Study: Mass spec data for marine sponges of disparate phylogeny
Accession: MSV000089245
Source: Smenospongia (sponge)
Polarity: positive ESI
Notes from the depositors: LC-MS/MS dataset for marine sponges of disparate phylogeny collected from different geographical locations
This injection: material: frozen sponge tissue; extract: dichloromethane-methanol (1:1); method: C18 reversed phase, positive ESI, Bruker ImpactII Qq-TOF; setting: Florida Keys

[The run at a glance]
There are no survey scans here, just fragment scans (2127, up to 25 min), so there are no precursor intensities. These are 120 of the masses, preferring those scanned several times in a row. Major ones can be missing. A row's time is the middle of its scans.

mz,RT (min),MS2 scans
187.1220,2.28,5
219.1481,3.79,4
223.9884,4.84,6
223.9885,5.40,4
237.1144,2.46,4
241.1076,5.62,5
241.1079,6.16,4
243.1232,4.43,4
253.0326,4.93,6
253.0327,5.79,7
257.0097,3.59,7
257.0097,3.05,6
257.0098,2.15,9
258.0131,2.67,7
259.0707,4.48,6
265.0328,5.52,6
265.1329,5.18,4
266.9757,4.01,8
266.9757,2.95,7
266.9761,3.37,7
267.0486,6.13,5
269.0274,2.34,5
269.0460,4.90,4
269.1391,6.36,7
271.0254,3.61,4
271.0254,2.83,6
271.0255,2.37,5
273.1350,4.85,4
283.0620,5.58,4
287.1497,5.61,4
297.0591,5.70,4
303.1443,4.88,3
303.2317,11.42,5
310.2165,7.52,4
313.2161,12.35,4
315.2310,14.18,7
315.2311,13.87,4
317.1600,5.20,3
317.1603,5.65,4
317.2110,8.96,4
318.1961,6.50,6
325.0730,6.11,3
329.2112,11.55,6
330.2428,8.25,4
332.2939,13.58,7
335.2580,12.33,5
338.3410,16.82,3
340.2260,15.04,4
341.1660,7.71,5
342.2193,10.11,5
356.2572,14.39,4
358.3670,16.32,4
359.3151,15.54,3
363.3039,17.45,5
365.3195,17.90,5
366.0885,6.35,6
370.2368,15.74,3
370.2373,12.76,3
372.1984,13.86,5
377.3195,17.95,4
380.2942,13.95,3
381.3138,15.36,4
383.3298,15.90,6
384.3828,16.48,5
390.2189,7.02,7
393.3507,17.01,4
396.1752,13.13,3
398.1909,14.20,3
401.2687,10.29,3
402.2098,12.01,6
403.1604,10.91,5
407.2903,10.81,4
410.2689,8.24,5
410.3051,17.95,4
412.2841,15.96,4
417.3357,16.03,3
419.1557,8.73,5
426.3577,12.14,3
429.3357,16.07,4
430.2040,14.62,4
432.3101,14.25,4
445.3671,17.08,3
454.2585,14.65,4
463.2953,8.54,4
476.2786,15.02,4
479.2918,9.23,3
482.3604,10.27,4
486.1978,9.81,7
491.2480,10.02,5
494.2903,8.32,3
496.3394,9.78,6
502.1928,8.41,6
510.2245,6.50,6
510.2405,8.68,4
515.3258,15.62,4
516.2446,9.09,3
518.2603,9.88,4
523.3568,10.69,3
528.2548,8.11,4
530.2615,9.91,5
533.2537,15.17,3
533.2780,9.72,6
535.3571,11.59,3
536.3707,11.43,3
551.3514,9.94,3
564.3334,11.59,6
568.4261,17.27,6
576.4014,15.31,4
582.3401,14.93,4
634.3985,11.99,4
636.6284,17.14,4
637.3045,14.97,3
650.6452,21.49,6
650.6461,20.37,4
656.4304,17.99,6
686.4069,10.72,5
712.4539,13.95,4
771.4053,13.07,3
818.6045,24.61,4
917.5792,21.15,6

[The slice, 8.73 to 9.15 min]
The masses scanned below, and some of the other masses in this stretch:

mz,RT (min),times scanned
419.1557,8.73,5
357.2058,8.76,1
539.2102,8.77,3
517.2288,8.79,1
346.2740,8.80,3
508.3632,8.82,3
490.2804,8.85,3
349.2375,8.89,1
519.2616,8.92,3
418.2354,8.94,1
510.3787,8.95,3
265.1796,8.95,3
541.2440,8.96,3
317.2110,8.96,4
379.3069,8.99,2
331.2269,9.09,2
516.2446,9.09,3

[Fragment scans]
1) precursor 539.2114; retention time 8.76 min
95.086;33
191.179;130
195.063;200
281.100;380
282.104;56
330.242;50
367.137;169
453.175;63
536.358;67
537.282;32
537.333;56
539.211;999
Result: Composition C24H36NaO12+; not identified further.
Peak formulas, by exact mass: 539.211 C24H36NaO12+ (precursor) | 195.063 C8H12NaO4+ | 95.086 C7H11+

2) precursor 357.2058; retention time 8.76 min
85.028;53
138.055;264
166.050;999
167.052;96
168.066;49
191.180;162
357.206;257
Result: Ion formula probably C22H29O4+. Another ion of the same compound would help confirm this. Some main peaks are unassigned, so the spectrum may be mixed.

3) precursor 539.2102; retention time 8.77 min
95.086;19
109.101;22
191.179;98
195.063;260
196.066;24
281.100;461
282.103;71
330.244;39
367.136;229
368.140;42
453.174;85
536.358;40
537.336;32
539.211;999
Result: Composition C24H36NaO12+; not identified further.
Peak formulas, by exact mass: 539.211 C24H36NaO12+ (precursor) | 195.063 C8H12NaO4+ | 109.101 C8H13+ | 95.086 C7H11+

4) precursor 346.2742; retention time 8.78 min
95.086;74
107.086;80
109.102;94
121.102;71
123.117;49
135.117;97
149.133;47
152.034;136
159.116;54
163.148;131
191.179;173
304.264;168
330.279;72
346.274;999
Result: Likely formula C22H35NO2 ([M+H]+, ion C22H36NO2+).
Peak formulas, by exact mass: 346.274 C22H36NO2+ (precursor) | 304.264 C20H34NO+ loss of C2H2O | 163.148 C12H19+ | 159.116 C12H15+ | 149.133 C11H17+ | 135.117 C10H15+ | 123.117 C9H15+ | 121.102 C9H13+ | 109.102 C8H13+ | 107.086 C8H11+ | 95.086 C7H11+

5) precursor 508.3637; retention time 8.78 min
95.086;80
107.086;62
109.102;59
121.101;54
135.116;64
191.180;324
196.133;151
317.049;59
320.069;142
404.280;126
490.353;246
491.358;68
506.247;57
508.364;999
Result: Ion formula probably C29H50NO6+.
Peak formulas, by exact mass: 508.364 C29H50NO6+ (precursor) | 490.353 C29H48NO5+ loss of H2O | 404.280 C24H38NO4+ | 196.133 C11H18NO2+ | 135.116 C10H15+ | 121.101 C9H13+ | 109.102 C8H13+ | 107.086 C8H11+ | 95.086 C7H11+

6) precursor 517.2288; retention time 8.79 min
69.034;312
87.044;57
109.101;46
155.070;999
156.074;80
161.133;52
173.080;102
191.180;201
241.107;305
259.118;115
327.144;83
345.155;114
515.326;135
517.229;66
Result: Composition C24H37O12+; not identified further.
Peak formulas, by exact mass: 517.229 C24H37O12+ (precursor) | 345.155 C16H25O8+ | 327.144 C16H23O7+ | 259.118 C12H19O6+ | 241.107 C12H17O5+ | 173.080 C8H13O4+ | 161.133 C12H17+ | 155.070 C8H11O3+ | 109.101 C8H13+ | 87.044 C4H7O2+ | 69.034 C4H5O+

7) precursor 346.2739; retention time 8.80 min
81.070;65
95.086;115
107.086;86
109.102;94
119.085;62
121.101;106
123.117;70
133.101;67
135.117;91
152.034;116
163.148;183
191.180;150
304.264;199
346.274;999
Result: Likely formula C22H35NO2 ([M+H]+, ion C22H36NO2+).
Peak formulas, by exact mass: 346.274 C22H36NO2+ (precursor) | 304.264 C20H34NO+ loss of C2H2O | 163.148 C12H19+ | 135.117 C10H15+ | 133.101 C10H13+ | 123.117 C9H15+ | 121.101 C9H13+ | 119.085 C9H11+ | 109.102 C8H13+ | 107.086 C8H11+ | 95.086 C7H11+ | 81.070 C6H9+

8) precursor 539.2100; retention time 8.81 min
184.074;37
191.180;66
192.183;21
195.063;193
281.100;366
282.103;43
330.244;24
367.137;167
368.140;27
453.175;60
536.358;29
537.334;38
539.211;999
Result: Composition C24H36NaO12+; not identified further.
Peak formulas, by exact mass: 539.211 C24H36NaO12+ (precursor) | 195.063 C8H12NaO4+

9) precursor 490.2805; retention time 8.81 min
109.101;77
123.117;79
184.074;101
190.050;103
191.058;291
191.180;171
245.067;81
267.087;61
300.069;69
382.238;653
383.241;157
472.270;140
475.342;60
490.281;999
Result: Precursor loses H2O to 472.270. Tentative formulas, best first: C27H40NO7+, score 0.86; C24H44NO7S+, score 0.10. The first would be C27H39NO7 as [M+H]+. If C27H40NO7+: fragment formulas: 472.270 C27H38NO6+, 382.238 C24H32NO3+, 267.087 C13H15O6+, 190.050 C10H8NO3+, 123.117 C9H15+, 109.101 C8H13+. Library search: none.

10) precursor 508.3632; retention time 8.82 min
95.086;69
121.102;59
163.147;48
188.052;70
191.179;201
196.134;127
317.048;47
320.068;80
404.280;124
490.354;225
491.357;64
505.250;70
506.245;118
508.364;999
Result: Ion formula probably C29H50NO6+.
Peak formulas, by exact mass: 508.364 C29H50NO6+ (precursor) | 490.354 C29H48NO5+ loss of H2O | 404.280 C24H38NO4+ | 196.134 C11H18NO2+ | 163.147 C12H19+ | 121.102 C9H13+ | 95.086 C7H11+

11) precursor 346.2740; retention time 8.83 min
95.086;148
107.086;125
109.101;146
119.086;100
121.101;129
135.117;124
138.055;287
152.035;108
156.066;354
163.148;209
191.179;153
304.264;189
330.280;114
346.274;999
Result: Likely formula C22H35NO2 ([M+H]+, ion C22H36NO2+).
Peak formulas, by exact mass: 346.274 C22H36NO2+ (precursor) | 304.264 C20H34NO+ loss of C2H2O | 163.148 C12H19+ | 138.055 C7H8NO2+ | 135.117 C10H15+ | 121.101 C9H13+ | 119.086 C9H11+ | 109.101 C8H13+ | 107.086 C8H11+ | 95.086 C7H11+

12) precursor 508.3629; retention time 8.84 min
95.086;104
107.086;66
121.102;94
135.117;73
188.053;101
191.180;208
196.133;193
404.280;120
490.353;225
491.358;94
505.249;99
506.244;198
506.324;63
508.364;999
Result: Ion formula probably C29H50NO6+.
Peak formulas, by exact mass: 508.364 C29H50NO6+ (precursor) | 490.353 C29H48NO5+ loss of H2O | 404.280 C24H38NO4+ | 196.133 C11H18NO2+ | 135.117 C10H15+ | 121.102 C9H13+ | 107.086 C8H11+ | 95.086 C7H11+

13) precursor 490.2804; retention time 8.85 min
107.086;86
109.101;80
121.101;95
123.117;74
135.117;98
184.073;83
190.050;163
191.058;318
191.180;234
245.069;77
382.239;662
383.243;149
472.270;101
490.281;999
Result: Ion formula probably C27H40NO7+. Another ion of the same compound would help confirm this.
Peak formulas, by exact mass: 490.281 C27H40NO7+ (precursor) | 472.270 C27H38NO6+ loss of H2O | 382.239 C24H32NO3+ | 245.069 C13H11NO4+• | 191.058 C10H9NO3+• | 190.050 C10H8NO3+ | 135.117 C10H15+ | 123.117 C9H15+ | 121.101 C9H13+ | 109.101 C8H13+ | 107.086 C8H11+

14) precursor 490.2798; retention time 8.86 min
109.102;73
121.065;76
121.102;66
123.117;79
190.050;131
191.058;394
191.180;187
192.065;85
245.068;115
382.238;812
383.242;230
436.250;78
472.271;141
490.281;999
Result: Ion formula probably C27H40NO7+. Another ion of the same compound would help confirm this.
Peak formulas, by exact mass: 490.281 C27H40NO7+ (precursor) | 472.271 C27H38NO6+ loss of H2O | 436.250 C27H34NO4+ loss of 3 H2O | 382.238 C24H32NO3+ | 245.068 C13H11NO4+• | 192.065 C10H10NO3+ | 191.058 C10H9NO3+• | 190.050 C10H8NO3+ | 123.117 C9H15+ | 121.102 C9H13+ | 121.065 C8H9O+ | 109.102 C8H13+

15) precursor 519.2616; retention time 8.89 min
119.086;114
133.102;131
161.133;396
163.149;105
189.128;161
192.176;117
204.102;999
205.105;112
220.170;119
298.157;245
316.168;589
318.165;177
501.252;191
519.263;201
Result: Composition C28H40ClN2O5+; not identified further.
Peak formulas, by exact mass: 519.263 C28H40ClN2O5+ (precursor) | 501.252 C28H38ClN2O4+ loss of H2O | 316.168 C16H27ClNO3+ | 298.157 C16H25ClNO2+ | 220.170 C14H22NO+ | 204.102 C12H14NO2+ | 192.176 C13H22N+ | 189.128 C13H17O+ | 163.149 C12H19+ | 161.133 C12H17+ | 133.102 C10H13+ | 119.086 C9H11+

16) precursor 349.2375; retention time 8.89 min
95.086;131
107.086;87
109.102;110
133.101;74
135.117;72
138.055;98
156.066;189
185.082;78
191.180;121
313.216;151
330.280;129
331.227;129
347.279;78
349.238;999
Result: Likely formula C21H32O4 ([M+H]+, ion C21H33O4+).
Peak formulas, by exact mass: 349.238 C21H33O4+ (precursor) | 331.227 C21H31O3+ loss of H2O | 313.216 C21H29O2+ loss of 2 H2O | 185.082 C9H13O4+ | 135.117 C10H15+ | 133.101 C10H13+ | 109.102 C8H13+ | 107.086 C8H11+ | 95.086 C7H11+

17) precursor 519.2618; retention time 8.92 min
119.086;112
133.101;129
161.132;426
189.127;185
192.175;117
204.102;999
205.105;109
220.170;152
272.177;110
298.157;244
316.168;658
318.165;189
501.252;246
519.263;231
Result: Composition C28H40ClN2O5+; not identified further.
Peak formulas, by exact mass: 519.263 C28H40ClN2O5+ (precursor) | 501.252 C28H38ClN2O4+ loss of H2O | 316.168 C16H27ClNO3+ | 298.157 C16H25ClNO2+ | 272.177 C15H27ClNO+ | 220.170 C14H22NO+ | 204.102 C12H14NO2+ | 192.175 C13H22N+ | 189.127 C13H17O+ | 161.132 C12H17+ | 133.101 C10H13+ | 119.086 C9H11+

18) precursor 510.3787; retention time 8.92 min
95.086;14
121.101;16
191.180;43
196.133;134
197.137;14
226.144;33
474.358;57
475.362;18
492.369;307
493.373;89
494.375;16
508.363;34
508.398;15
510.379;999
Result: Composition C29H52NO6+; not identified further.
Peak formulas, by exact mass: 510.379 C29H52NO6+ (precursor) | 492.369 C29H50NO5+ loss of H2O | 474.358 C29H48NO4+ loss of 2 H2O | 226.144 C12H20NO3+ | 196.133 C11H18NO2+ | 121.101 C9H13+ | 95.086 C7H11+
Candidates for C29H51NO6 [M+H]+, with the chance of each: CCCCCCCCCCCCCCCCCC1(C)OC(=O)C(CN2C(=O)CCC2C(=O)OC)C1O: 0.11 | CCCCCCCC(O)CCCCCCC(C(=O)O)C(O)CCC1(O)CC(CC2=CCN=C2)CC1O: 0.07 | something else: 0.82

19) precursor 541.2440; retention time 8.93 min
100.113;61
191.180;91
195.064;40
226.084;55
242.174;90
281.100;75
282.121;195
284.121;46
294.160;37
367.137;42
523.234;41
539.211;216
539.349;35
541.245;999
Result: Likely formula C28H39ClN2O5 ([M+Na]+, ion C28H39ClN2NaO5+). Another ion of the same compound would help confirm this.
Peak formulas, by exact mass: 541.245 C28H39ClN2NaO5+ (precursor) | 523.234 C28H37ClN2NaO4+ loss of H2O | 367.137 C16H25ClN2NaO4+ | 284.121 C18H19ClN+ | 281.100 C15H16NNaO3+• | 100.113 C6H14N+

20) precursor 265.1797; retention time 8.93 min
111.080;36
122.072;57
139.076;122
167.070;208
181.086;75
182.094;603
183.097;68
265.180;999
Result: Likely formula C16H24O3 ([M+H]+, ion C16H25O3+). Likely class: Pyrans.
Peak formulas, by exact mass: 265.180 C16H25O3+ (precursor) | 182.094 C10H14O3+• | 181.086 C10H13O3+ loss of C6H12 | 167.070 C9H11O3+ loss of C7H14 | 139.076 C8H11O2+ | 111.080 C7H11O+

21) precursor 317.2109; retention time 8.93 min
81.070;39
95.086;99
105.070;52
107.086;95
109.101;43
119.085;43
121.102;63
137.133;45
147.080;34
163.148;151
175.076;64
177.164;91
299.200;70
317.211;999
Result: Composition C20H29O3+; not identified further.
Peak formulas, by exact mass: 317.211 C20H29O3+ (precursor) | 299.200 C20H27O2+ loss of H2O | 177.164 C13H21+ | 175.076 C11H11O2+ | 163.148 C12H19+ | 147.080 C10H11O+ | 137.133 C10H17+ | 121.102 C9H13+ | 119.085 C9H11+ | 109.101 C8H13+ | 107.086 C8H11+ | 105.070 C8H9+ | 95.086 C7H11+ | 81.070 C6H9+

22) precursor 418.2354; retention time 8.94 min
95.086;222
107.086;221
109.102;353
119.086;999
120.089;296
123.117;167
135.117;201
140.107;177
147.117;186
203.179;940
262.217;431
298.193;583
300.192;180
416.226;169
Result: Tentative formulas, best first: C20H37NO6P+, score 0.51. The first would be C20H36NO6P as [M+H]+. If C20H37NO6P+: assigned product ions: 300.192 C12H31NO5P+, 262.217 C17H28NO+, 203.179 C15H23+, 147.117 C11H15+, 140.107 C8H14NO+, 135.117 C10H15+, 123.117 C9H15+, 119.086 C9H11+, 109.102 C8H13+, 107.086 C8H11+, 95.086 C7H11+. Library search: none.

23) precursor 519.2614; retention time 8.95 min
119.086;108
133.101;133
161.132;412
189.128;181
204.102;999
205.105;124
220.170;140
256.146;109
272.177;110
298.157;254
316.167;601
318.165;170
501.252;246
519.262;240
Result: Appears at about the same time as scan 19, and the two masses fit one molecule, C28H39ClN2O5, as [M+Na]+ there and [M+H]+ here. That would make the ion C28H40ClN2O5+.
Peak formulas, by exact mass: 519.262 C28H40ClN2O5+ (precursor) | 501.252 C28H38ClN2O4+ loss of H2O | 316.167 C16H27ClNO3+ | 298.157 C16H25ClNO2+ | 272.177 C15H27ClNO+ | 256.146 C14H23ClNO+ | 220.170 C14H22NO+ | 204.102 C12H14NO2+ | 189.128 C13H17O+ | 161.132 C12H17+ | 133.101 C10H13+ | 119.086 C9H11+

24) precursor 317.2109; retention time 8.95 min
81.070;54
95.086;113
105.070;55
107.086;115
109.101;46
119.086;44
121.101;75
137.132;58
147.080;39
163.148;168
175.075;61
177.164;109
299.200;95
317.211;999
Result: Composition C20H29O3+; not identified further.
Peak formulas, by exact mass: 317.211 C20H29O3+ (precursor) | 299.200 C20H27O2+ loss of H2O | 177.164 C13H21+ | 175.075 C11H11O2+ | 163.148 C12H19+ | 147.080 C10H11O+ | 137.132 C10H17+ | 121.101 C9H13+ | 119.086 C9H11+ | 109.101 C8H13+ | 107.086 C8H11+ | 105.070 C8H9+ | 95.086 C7H11+ | 81.070 C6H9+

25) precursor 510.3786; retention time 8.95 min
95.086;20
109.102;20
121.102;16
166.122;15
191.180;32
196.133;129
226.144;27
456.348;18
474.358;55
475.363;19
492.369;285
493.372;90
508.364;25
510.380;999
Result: Composition C29H52NO6+; not identified further.
Peak formulas, by exact mass: 510.380 C29H52NO6+ (precursor) | 492.369 C29H50NO5+ loss of H2O | 474.358 C29H48NO4+ loss of 2 H2O | 456.348 C29H46NO3+ loss of 3 H2O | 226.144 C12H20NO3+ | 196.133 C11H18NO2+ | 166.122 C10H16NO+ | 121.102 C9H13+ | 109.102 C8H13+ | 95.086 C7H11+
Candidates for C29H51NO6 [M+H]+, with the chance of each: CCCCCCCCCCCCCCCCCC1(C)OC(=O)C(CN2C(=O)CCC2C(=O)OC)C1O: 0.11 | CCCCCCCC(O)CCCCCCC(C(=O)O)C(O)CCC1(O)CC(CC2=CCN=C2)CC1O: 0.07 | something else: 0.82

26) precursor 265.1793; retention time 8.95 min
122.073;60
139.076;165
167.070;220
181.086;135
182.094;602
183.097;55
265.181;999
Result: Likely formula C16H24O3 ([M+H]+, ion C16H25O3+).
Peak formulas, by exact mass: 265.181 C16H25O3+ (precursor) | 182.094 C10H14O3+• | 181.086 C10H13O3+ loss of C6H12 | 167.070 C9H11O3+ loss of C7H14 | 139.076 C8H11O2+ | 122.073 C8H10O+•

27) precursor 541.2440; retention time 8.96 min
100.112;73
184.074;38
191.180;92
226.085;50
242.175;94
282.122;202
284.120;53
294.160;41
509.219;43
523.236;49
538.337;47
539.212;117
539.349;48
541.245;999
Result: Likely formula C28H39ClN2O5 ([M+Na]+, ion C28H39ClN2NaO5+). Another ion of the same compound would help confirm this.
Peak formulas, by exact mass: 541.245 C28H39ClN2NaO5+ (precursor) | 523.236 C28H37ClN2NaO4+ loss of H2O | 509.219 C27H35ClN2NaO4+ loss of CH4O | 284.120 C18H19ClN+ | 282.122 C13H22ClNNaO2+ | 242.175 C13H24NO3+ | 100.112 C6H14N+

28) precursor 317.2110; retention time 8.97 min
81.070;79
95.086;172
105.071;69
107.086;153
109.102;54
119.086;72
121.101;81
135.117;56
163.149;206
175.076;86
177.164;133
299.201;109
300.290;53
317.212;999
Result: Composition C20H29O3+; not identified further.
Peak formulas, by exact mass: 317.212 C20H29O3+ (precursor) | 299.201 C20H27O2+ loss of H2O | 177.164 C13H21+ | 175.076 C11H11O2+ | 163.149 C12H19+ | 135.117 C10H15+ | 121.101 C9H13+ | 119.086 C9H11+ | 109.102 C8H13+ | 107.086 C8H11+ | 105.071 C8H9+ | 95.086 C7H11+ | 81.070 C6H9+

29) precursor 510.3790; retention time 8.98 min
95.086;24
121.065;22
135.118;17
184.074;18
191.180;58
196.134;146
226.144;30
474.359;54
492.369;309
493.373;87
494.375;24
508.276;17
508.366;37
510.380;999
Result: Composition C29H52NO6+; not identified further.
Peak formulas, by exact mass: 510.380 C29H52NO6+ (precursor) | 492.369 C29H50NO5+ loss of H2O | 474.359 C29H48NO4+ loss of 2 H2O | 226.144 C12H20NO3+ | 196.134 C11H18NO2+ | 135.118 C10H15+ | 121.065 C8H9O+ | 95.086 C7H11+
Candidates for C29H51NO6 [M+H]+, with the chance of each: CCCCCCCCCCCCCCCCCC1(C)OC(=O)C(CN2C(=O)CCC2C(=O)OC)C1O: 0.11 | CCCCCCCC(O)CCCCCCC(C(=O)O)C(O)CCC1(O)CC(CC2=CCN=C2)CC1O: 0.07 | something else: 0.82

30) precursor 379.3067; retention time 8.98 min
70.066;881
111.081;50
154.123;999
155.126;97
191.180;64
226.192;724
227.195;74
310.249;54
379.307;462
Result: Likely formula C21H38N4O2 ([M+H]+, ion C21H39N4O2+).
Peak formulas, by exact mass: 379.307 C21H39N4O2+ (precursor) | 310.249 C17H32N3O2+ loss of C4H7N | 226.192 C12H24N3O+ | 154.123 C9H16NO+ | 111.081 C7H11O+ | 70.066 C4H8N+

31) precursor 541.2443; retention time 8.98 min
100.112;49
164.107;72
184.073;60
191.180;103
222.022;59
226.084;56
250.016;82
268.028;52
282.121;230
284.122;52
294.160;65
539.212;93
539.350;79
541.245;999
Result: Likely formula C28H39ClN2O5 ([M+Na]+, ion C28H39ClN2NaO5+). Another ion of the same compound would help confirm this.
Peak formulas, by exact mass: 541.245 C28H39ClN2NaO5+ (precursor) | 164.107 C10H14NO+ | 100.112 C6H14N+

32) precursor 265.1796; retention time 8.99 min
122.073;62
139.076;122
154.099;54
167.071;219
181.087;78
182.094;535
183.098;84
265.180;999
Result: Likely formula C16H24O3 ([M+H]+, ion C16H25O3+).
Peak formulas, by exact mass: 265.180 C16H25O3+ (precursor) | 182.094 C10H14O3+• | 181.087 C10H13O3+ loss of C6H12 | 167.071 C9H11O3+ loss of C7H14 | 139.076 C8H11O2+ | 122.073 C8H10O+•

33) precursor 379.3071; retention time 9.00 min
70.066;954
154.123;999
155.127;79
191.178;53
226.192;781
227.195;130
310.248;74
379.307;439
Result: Likely formula C21H38N4O2 ([M+H]+, ion C21H39N4O2+).
Peak formulas, by exact mass: 379.307 C21H39N4O2+ (precursor) | 310.248 C17H32N3O2+ loss of C4H7N | 226.192 C12H24N3O+ | 154.123 C9H16NO+ | 70.066 C4H8N+

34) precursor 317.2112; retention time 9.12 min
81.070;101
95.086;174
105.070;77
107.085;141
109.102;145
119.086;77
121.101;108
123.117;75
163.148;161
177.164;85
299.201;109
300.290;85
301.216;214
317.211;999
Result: Composition C20H29O3+; not identified further.
Peak formulas, by exact mass: 317.211 C20H29O3+ (precursor) | 299.201 C20H27O2+ loss of H2O | 177.164 C13H21+ | 163.148 C12H19+ | 123.117 C9H15+ | 121.101 C9H13+ | 119.086 C9H11+ | 109.102 C8H13+ | 107.085 C8H11+ | 105.070 C8H9+ | 95.086 C7H11+ | 81.070 C6H9+

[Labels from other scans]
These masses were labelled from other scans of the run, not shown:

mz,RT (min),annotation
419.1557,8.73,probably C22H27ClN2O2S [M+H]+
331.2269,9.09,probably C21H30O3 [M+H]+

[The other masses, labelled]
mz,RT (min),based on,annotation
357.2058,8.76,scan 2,tentatively C22H29O4+ (the spectrum may be mixed)
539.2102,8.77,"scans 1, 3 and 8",C24H36NaO12+
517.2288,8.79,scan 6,C24H37O12+
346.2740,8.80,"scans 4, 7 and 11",probably C22H35NO2 [M+H]+
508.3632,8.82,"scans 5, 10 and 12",tentatively C29H50NO6+
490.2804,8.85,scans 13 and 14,tentatively C27H40NO7+
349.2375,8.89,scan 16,probably C21H32O4 [M+H]+
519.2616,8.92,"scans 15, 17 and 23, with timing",probably [M+H]+ of the molecule that gives 541.2440 (C28H39ClN2O5)
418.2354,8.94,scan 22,unassigned
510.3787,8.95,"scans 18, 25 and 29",C29H52NO6+
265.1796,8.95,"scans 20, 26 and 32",probably C16H24O3 [M+H]+
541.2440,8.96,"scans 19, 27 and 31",probably C28H39ClN2O5 [M+Na]+
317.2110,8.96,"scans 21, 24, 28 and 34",C20H29O3+
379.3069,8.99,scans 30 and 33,probably C21H38N4O2 [M+H]+
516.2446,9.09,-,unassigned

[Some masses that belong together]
- At 8.96 min, 2 masses probably come from one molecule, C28H39ClN2O5: 541.2440 [M+Na]+ and 519.2616 [M+H]+.